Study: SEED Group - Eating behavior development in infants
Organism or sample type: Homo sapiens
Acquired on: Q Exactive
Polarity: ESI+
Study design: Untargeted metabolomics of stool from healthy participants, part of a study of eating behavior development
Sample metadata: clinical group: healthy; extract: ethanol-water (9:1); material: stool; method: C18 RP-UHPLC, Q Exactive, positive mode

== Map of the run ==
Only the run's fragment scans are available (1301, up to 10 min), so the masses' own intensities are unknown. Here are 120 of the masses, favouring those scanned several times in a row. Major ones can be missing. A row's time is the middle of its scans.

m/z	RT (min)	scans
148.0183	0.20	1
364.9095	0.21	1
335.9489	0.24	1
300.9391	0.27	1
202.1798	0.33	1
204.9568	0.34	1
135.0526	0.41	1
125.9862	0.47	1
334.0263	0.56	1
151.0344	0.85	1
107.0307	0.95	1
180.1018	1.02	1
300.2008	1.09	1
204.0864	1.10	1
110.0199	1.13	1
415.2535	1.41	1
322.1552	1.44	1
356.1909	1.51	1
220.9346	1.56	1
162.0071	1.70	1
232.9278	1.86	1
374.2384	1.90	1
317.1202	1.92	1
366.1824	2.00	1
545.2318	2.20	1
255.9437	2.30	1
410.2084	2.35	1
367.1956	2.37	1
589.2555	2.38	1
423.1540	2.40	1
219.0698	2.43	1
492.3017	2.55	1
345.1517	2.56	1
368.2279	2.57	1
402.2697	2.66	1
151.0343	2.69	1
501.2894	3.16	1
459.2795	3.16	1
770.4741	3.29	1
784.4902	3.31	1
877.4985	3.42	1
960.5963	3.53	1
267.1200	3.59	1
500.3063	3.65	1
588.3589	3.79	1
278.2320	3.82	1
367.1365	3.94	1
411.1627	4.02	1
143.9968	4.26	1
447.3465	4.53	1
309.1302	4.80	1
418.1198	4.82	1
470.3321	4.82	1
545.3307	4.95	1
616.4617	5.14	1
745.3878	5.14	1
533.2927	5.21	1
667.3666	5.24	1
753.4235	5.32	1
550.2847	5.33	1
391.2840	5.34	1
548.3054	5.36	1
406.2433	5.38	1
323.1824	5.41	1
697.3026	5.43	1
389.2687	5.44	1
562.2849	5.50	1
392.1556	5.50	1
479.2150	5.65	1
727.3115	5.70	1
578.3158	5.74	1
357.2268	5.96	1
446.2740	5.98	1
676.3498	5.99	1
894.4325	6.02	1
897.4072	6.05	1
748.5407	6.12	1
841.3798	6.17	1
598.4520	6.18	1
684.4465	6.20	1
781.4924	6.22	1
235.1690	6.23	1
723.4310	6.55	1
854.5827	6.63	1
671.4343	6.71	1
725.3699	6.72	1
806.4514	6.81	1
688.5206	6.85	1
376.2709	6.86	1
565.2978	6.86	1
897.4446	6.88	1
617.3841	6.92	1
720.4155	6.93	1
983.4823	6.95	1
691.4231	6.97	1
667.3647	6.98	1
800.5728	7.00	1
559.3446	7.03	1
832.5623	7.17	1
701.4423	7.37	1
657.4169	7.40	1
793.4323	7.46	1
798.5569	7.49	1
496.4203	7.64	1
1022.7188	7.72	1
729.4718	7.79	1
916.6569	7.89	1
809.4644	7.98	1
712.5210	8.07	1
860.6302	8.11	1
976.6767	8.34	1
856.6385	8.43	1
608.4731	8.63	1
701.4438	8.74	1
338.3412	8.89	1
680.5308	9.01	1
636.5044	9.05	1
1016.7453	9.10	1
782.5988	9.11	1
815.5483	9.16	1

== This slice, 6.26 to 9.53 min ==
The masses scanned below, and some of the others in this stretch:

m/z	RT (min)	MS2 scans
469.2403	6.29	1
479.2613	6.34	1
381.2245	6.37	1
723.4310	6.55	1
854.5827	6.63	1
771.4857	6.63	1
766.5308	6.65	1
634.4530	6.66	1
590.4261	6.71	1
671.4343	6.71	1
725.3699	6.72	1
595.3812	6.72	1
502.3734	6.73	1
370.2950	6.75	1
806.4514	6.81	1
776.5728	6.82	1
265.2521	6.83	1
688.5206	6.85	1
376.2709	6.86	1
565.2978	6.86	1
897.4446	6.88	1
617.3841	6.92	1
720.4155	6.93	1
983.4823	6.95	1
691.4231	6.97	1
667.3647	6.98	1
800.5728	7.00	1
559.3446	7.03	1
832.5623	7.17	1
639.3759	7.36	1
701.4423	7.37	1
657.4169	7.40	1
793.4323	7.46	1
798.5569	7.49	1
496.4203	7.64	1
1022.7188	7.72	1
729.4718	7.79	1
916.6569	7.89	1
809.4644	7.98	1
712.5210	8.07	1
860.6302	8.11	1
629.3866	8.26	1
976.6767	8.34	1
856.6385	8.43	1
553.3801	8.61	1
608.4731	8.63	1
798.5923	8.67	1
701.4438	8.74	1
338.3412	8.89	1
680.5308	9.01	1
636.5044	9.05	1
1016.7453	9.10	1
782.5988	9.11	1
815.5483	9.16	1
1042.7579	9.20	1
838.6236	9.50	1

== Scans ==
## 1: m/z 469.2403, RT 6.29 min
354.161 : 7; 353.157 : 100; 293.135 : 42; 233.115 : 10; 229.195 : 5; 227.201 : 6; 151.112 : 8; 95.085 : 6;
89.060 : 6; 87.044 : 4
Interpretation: C22H38NaO9+; most likely C22H38O9 as [M+Na]+. No structure assigned. Estimated probability 0.90.
Peaks: 353.157 C16H26NaO7+ | 293.135 C14H22NaO5+ | 233.115 C12H18NaO3+ | 229.195 C17H25+ | 227.201 C14H27O2+ | 151.112 C10H15O+ | 95.085 C7H11+ | 89.060 C4H9O2+ | 87.044 C4H7O2+

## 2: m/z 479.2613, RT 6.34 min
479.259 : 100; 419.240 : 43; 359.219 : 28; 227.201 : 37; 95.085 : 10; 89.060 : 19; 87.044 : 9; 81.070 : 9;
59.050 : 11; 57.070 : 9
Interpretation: C24H40NaO8+; most likely C24H40O8 as [M+Na]+. No structure assigned. Estimated probability 0.98.
Peaks: 479.259 C24H40NaO8+ precursor | 419.240 C22H36NaO6+ (C2H4O2 lost) | 359.219 C20H32NaO4+ | 227.201 C14H27O2+ | 95.085 C7H11+ | 89.060 C4H9O2+ | 87.044 C4H7O2+ | 81.070 C6H9+ | 59.050 C3H7O+ | 57.070 C4H9+

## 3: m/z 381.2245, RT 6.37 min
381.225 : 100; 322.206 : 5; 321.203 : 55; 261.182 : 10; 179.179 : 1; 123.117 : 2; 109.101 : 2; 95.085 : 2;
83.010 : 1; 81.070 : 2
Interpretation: C19H34NaO6+; most likely C19H34O6 as [M+Na]+. No structure assigned. Estimated probability 0.99.
Peaks: 381.225 C19H34NaO6+ precursor | 321.203 C17H30NaO4+ (C2H4O2 lost) | 261.182 C15H26NaO2+

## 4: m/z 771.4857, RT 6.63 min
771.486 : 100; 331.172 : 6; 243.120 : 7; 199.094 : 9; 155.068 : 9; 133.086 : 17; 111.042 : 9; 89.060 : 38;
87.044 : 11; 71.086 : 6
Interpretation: C39H72NaO13+; most likely C39H72O13 as [M+Na]+. No structure assigned. Estimated probability 0.97.
Peaks: 771.486 C39H72NaO13+ precursor | 331.172 C14H28NaO7+ | 243.120 C10H20NaO5+ | 199.094 C8H16NaO4+ | 155.068 C6H12NaO3+ | 111.042 C4H8NaO2+ | 89.060 C4H9O2+ | 87.044 C4H7O2+ | 71.086 C5H11+
Structure candidates for C39H72O13 [M+Na]+, most likely first: CCCCCCC(C)(C)c1ccc(OCCOCCOCCOCCOCCOCCOCCOCCOCCOCCOCCOCCO)cc1: 0.14 | CCCCCCCCCc1ccc(OCCOCCOCCOCCOCCOCCOCCOCCOCCOCCOCCOCCO)cc1: 0.11 | none of these: 0.75

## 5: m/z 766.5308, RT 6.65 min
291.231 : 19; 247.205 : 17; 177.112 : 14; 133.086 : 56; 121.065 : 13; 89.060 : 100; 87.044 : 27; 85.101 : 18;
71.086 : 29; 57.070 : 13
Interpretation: Elutes with scan 4, and the two masses fit one molecule, C39H72O13, as [M+Na]+ there and [M+NH4]+ here. Tentatively CCCCCCCCCc1ccc(OCCOCCOCCOCCOCCOCCOCCOCCOCCOCCOCCOCCO)cc1 or a related isomer (C39H72O13, [M+NH4]+). Estimated probability 0.52.
Peaks: 291.231 C19H31O2+ | 247.205 C17H27O+ | 177.112 C8H17O4+ | 121.065 C8H9O+ | 89.060 C4H9O2+ | 87.044 C4H7O2+ | 85.101 C6H13+ | 71.086 C5H11+ | 57.070 C4H9+
Structure candidates for C39H72O13 [M+NH4]+, most likely first: CCCCCCCCCc1ccc(OCCOCCOCCOCCOCCOCCOCCOCCOCCOCCOCCOCCO)cc1: 0.33 | CCCCCCC(C)(C)c1ccc(OCCOCCOCCOCCOCCOCCOCCOCCOCCOCCOCCOCCO)cc1: 0.04 | none of these: 0.63

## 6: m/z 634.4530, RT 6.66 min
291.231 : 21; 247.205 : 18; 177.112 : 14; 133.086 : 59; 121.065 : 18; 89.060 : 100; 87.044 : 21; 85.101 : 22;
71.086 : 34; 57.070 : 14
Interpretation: C33H60O10, seen as [M+NH4]+. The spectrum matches Nonoxynol-9, O(CCOCCOCCOCCOCCOCCO)CCOCCOCCOc1ccc(CCCCCCCCC)cc1 (MSI level 2). Belongs to Benzenoids / Phenol ethers.
Peaks: 291.231 C19H31O2+ (piece *CCOCCOc1ccc(CCCCCCCCC)cc1) | 247.205 C17H27O+ (piece *CCOc1ccc(CCCCCCCCC)cc1) | 177.112 C8H17O4+ (piece *CCOCCOCCOCCO) | 121.065 C8H9O+ | 89.060 C4H9O2+ (piece *CCOCCO) | 87.044 C4H7O2+ | 85.101 C6H13+ (piece *CCCCCC) | 71.086 C5H11+ (piece *CCCCC) | 57.070 C4H9+ (piece *CCCC)

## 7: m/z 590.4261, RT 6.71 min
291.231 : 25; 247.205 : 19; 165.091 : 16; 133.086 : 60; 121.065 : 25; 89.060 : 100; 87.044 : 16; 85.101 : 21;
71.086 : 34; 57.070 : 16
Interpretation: Tentatively CCCCCCCCCc1ccc(OCCOCCOCCOCCOCCOCCOCCOCCO)cc1 or a related isomer (C31H56O9, [M+NH4]+). Estimated probability 0.52. Likely class: Phenol ethers.
Peaks: 291.231 C19H31O2+ | 247.205 C17H27O+ | 165.091 C10H13O2+ | 121.065 C8H9O+ | 87.044 C4H7O2+ | 85.101 C6H13+ | 71.086 C5H11+ | 57.070 C4H9+
Structure candidates for C31H56O9 [M+NH4]+, most likely first: CCCCCCCCCc1ccc(OCCOCCOCCOCCOCCOCCOCCOCCO)cc1: 0.30 | CCCCCCC(C)(C)c1ccc(OCCOCCOCCOCCOCCOCCOCCOCCO)cc1: 0.20 | none of these: 0.50

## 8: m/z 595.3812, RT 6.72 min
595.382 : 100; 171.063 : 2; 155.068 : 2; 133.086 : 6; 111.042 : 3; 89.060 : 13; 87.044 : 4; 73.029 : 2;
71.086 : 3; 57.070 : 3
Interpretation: Comes out with scan 7, and the two masses fit one molecule, C31H56O9, as [M+NH4]+ there and [M+Na]+ here. The ion is then C31H56NaO9+.
Peaks: 595.382 C31H56NaO9+ precursor | 171.063 C6H12NaO4+ | 155.068 C6H12NaO3+ | 111.042 C4H8NaO2+ | 87.044 C4H7O2+ | 73.029 C3H5O2+ | 71.086 C5H11+ | 57.070 C4H9+
Structure candidates for C31H56O9 [M+Na]+, most likely first: CCCCCCC(C)(C)c1ccc(OCCOCCOCCOCCOCCOCCOCCOCCO)cc1: 0.20 | CCCCCCCCCc1ccc(OCCOCCOCCOCCOCCOCCOCCOCCO)cc1: 0.07 | none of these: 0.73

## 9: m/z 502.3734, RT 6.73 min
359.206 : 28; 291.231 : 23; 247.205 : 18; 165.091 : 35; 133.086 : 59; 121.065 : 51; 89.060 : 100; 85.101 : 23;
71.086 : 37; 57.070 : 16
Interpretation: The ion is C27H52NO7+. Estimated probability 1.00. Likely class: Benzene and substituted derivatives.
Peaks: 359.206 C18H31O7+ | 247.205 C17H27O+ | 165.091 C10H13O2+ | 121.065 C8H9O+ | 85.101 C6H13+ | 71.086 C5H11+ | 57.070 C4H9+

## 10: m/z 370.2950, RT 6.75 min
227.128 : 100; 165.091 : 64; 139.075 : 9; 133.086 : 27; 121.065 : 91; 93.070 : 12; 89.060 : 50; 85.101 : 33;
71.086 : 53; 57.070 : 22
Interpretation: C21H40NO4+; most likely C21H36O4 as [M+NH4]+. No structure assigned. Estimated probability 0.97. Likely class: Phenol ethers.
Peaks: 227.128 C12H19O4+ | 165.091 C10H13O2+ | 139.075 C8H11O2+ | 121.065 C8H9O+ | 93.070 C7H9+ | 85.101 C6H13+ | 71.086 C5H11+ | 57.070 C4H9+
Structure candidates for C21H36O4 [M+NH4]+, most likely first: CCCCCCC(C)(C)c1ccc(OCCOCCOCCO)cc1: 0.29 | none of these: 0.71

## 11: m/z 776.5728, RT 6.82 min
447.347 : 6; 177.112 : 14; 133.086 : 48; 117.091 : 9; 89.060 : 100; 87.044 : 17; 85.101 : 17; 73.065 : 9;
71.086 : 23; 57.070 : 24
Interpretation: C38H82NO14+; most likely C38H78O14 as [M+NH4]+. No structure assigned. Estimated probability 0.92. Likely class: Organooxygen compounds.
Peaks: 177.112 C8H17O4+ | 117.091 C6H13O2+ | 89.060 C4H9O2+ | 87.044 C4H7O2+ | 85.101 C6H13+ | 73.065 C4H9O+ | 71.086 C5H11+ | 57.070 C4H9+
Structure candidates for C38H78O14 [M+NH4]+, most likely first: CCCCCCCCCCCCOCCOCCOCCOCCOCCOCCOCCOCCOCCOCCOCCOCCOCCO: 0.47 | none of these: 0.53

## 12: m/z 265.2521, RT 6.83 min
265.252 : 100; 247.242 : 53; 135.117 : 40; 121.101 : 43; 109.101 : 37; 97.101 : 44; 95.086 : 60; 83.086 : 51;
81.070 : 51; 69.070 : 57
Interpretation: The ion is C18H33O+. Estimated probability 1.00. Likely class: Fatty Acyls.
Peaks: 265.252 C18H33O+ precursor | 247.242 C18H31+ (H2O lost) | 135.117 C10H15+ | 121.101 C9H13+ | 109.101 C8H13+ | 97.101 C7H13+ | 95.086 C7H11+ | 83.086 C6H11+ | 81.070 C6H9+ | 69.070 C5H9+

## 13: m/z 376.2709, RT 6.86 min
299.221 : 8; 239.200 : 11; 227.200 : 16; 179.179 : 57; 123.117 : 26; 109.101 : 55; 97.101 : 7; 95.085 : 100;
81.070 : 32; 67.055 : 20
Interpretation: C19H38NO6+; most likely C19H34O6 as [M+NH4]+. No structure assigned. Estimated probability 1.00.
Peaks: 299.221 C17H31O4+ (C2H7NO2 lost) | 239.200 C15H27O2+ | 227.200 C14H27O2+ | 179.179 C13H23+ | 123.117 C9H15+ | 109.101 C8H13+ | 97.101 C7H13+ | 95.085 C7H11+ | 81.070 C6H9+ | 67.055 C5H7+
Structure candidates for C19H34O6 [M+NH4]+, most likely first: (8,10-diacetyloxy-5,7,9-trimethyldecyl) acetate, CC(=O)OCCCCC(C)CC(C)C(OC(C)=O)C(C)COC(C)=O: 0.08 | 2,2-bis(acetyloxymethyl)undecyl acetate, CCCCCCCCCC(COC(C)=O)(COC(C)=O)COC(C)=O: 0.06 | CCCCCCCCCCC(OC(C)=O)C(COC(C)=O)OC(C)=O (in silico): 0.03 | none of these: 0.83

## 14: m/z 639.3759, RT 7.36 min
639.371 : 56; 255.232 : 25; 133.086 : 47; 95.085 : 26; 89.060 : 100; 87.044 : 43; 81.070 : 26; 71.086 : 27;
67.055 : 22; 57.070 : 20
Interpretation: Fragments with one fitting formula: 95.085 C7H11+, 89.060 C4H9O2+, 87.044 C4H7O2+, 81.070 C6H9+, 71.086 C5H11+, 67.055 C5H7+, 57.070 C4H9+.

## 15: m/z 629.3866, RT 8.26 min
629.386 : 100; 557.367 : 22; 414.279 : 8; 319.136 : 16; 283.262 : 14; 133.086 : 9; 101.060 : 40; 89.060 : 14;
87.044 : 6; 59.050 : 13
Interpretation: Ranked ion formulas (unconfirmed): C31H58NaO11+, score 0.24. Fragments with one fitting formula: 101.060 C5H9O2+, 89.060 C4H9O2+, 87.044 C4H7O2+, 59.050 C3H7O+.

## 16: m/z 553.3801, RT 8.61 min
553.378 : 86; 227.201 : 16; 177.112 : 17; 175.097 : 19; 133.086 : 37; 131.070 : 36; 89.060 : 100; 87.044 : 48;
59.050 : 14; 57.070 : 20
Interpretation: Fragments with one fitting formula: 131.070 C6H11O3+, 89.060 C4H9O2+, 87.044 C4H7O2+, 59.050 C3H7O+, 57.070 C4H9+.

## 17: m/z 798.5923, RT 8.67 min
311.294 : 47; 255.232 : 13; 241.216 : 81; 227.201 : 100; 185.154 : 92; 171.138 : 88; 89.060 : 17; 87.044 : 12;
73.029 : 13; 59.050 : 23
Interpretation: Fragments with one fitting formula: 171.138 C10H19O2+, 89.060 C4H9O2+, 87.044 C4H7O2+, 73.029 C3H5O2+, 59.050 C3H7O+.

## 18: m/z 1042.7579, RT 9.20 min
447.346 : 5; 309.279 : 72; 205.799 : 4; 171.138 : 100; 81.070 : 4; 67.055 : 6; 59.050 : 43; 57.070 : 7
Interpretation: Tentative composition C54H108NO17+. Another ion of the same compound would help confirm this. Estimated probability 0.68.
Peaks: 447.346 C28H47O4+ | 309.279 C20H37O2+ | 171.138 C10H19O2+ | 67.055 C5H7+ | 59.050 C3H7O+ | 57.070 C4H9+

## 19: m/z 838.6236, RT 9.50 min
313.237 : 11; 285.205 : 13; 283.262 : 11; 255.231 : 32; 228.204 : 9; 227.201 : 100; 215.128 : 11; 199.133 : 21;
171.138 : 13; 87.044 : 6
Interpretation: Fragments with one fitting formula: 171.138 C10H19O2+, 87.044 C4H7O2+.

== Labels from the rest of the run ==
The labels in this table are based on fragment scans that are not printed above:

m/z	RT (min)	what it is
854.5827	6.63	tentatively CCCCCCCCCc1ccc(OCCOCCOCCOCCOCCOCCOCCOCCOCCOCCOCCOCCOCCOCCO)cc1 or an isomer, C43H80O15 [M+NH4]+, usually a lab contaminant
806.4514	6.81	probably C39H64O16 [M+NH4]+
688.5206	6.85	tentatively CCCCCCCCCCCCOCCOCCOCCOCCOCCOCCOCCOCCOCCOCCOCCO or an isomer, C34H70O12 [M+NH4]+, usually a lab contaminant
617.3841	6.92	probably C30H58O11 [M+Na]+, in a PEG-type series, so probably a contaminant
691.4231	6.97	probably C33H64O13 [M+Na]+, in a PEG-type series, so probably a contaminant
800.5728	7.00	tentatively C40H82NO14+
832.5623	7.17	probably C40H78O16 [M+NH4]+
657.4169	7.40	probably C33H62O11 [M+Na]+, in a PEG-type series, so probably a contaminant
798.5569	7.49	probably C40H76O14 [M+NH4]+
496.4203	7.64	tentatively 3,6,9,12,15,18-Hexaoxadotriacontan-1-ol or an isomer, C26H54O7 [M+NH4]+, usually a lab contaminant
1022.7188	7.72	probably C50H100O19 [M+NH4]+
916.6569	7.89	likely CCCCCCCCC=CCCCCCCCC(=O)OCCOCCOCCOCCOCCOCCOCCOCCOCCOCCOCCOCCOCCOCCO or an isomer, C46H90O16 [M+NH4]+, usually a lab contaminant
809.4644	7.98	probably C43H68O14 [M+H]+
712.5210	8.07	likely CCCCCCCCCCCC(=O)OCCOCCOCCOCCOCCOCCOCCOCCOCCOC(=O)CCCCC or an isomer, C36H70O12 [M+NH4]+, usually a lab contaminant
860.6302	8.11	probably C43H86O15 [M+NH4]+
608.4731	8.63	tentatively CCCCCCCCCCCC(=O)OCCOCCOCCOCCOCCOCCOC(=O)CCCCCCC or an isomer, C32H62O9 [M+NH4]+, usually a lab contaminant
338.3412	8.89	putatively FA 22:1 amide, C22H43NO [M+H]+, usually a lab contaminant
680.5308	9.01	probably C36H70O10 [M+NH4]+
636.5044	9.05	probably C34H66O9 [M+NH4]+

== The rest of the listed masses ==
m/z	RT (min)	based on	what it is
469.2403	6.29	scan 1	probably C22H38O9 [M+Na]+
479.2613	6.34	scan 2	probably C24H40O8 [M+Na]+
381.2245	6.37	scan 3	probably C19H34O6 [M+Na]+
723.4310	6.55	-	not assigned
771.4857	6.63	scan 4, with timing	probably [M+Na]+ of the molecule that gives 766.5308 (C39H72O13), usually a lab contaminant
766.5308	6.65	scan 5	tentatively CCCCCCCCCc1ccc(OCCOCCOCCOCCOCCOCCOCCOCCOCCOCCOCCOCCO)cc1 or an isomer, C39H72O13 [M+NH4]+, usually a lab contaminant
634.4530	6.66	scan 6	putatively Nonoxynol-9, C33H60O10 [M+NH4]+, usually a lab contaminant
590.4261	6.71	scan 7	tentatively CCCCCCCCCc1ccc(OCCOCCOCCOCCOCCOCCOCCOCCO)cc1 or an isomer, C31H56O9 [M+NH4]+, usually a lab contaminant
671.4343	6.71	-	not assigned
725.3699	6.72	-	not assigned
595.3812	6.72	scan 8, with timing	probably [M+Na]+ of the molecule that gives 590.4261 (tentatively CCCCCCCCCc1ccc(OCCOCCOCCOCCOCCOCCOCCOCCO)cc1 or an isomer), usually a lab contaminant
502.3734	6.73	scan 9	C27H52NO7+, in a PEG-type series, so probably a contaminant
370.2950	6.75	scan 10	probably C21H36O4 [M+NH4]+, in a PEG-type series, so probably a contaminant
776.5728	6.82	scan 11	probably C38H78O14 [M+NH4]+, in a PEG-type series, so probably a contaminant
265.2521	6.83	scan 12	C18H33O+
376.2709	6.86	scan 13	probably C19H34O6 [M+NH4]+
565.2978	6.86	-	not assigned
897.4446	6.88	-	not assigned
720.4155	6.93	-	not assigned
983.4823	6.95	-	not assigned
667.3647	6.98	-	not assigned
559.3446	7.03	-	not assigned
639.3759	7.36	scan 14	not assigned
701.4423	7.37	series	likely a PEG-type polymer or detergent, one of a series 44.026 Da apart in neutral mass
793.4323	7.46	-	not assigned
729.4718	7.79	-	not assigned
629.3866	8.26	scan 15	not assigned
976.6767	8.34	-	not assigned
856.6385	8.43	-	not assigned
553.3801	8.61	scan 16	not assigned
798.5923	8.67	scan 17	not assigned
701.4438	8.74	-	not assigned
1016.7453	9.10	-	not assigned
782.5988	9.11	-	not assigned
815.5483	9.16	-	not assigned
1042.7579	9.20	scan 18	tentatively C54H108NO17+
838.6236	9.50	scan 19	not assigned

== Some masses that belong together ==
- At 6.65 min, 2 masses probably come from one molecule, tentatively CCCCCCCCCc1ccc(OCCOCCOCCOCCOCCOCCOCCOCCOCCOCCOCCOCCO)cc1 or an isomer (C39H72O13), usually a lab contaminant: 766.5308 [M+NH4]+ and 771.4857 [M+Na]+.
- At 6.71 min, 2 masses probably come from one molecule, tentatively CCCCCCCCCc1ccc(OCCOCCOCCOCCOCCOCCOCCOCCO)cc1 or an isomer (C31H56O9), usually a lab contaminant: 590.4261 [M+NH4]+ and 595.3812 [M+Na]+.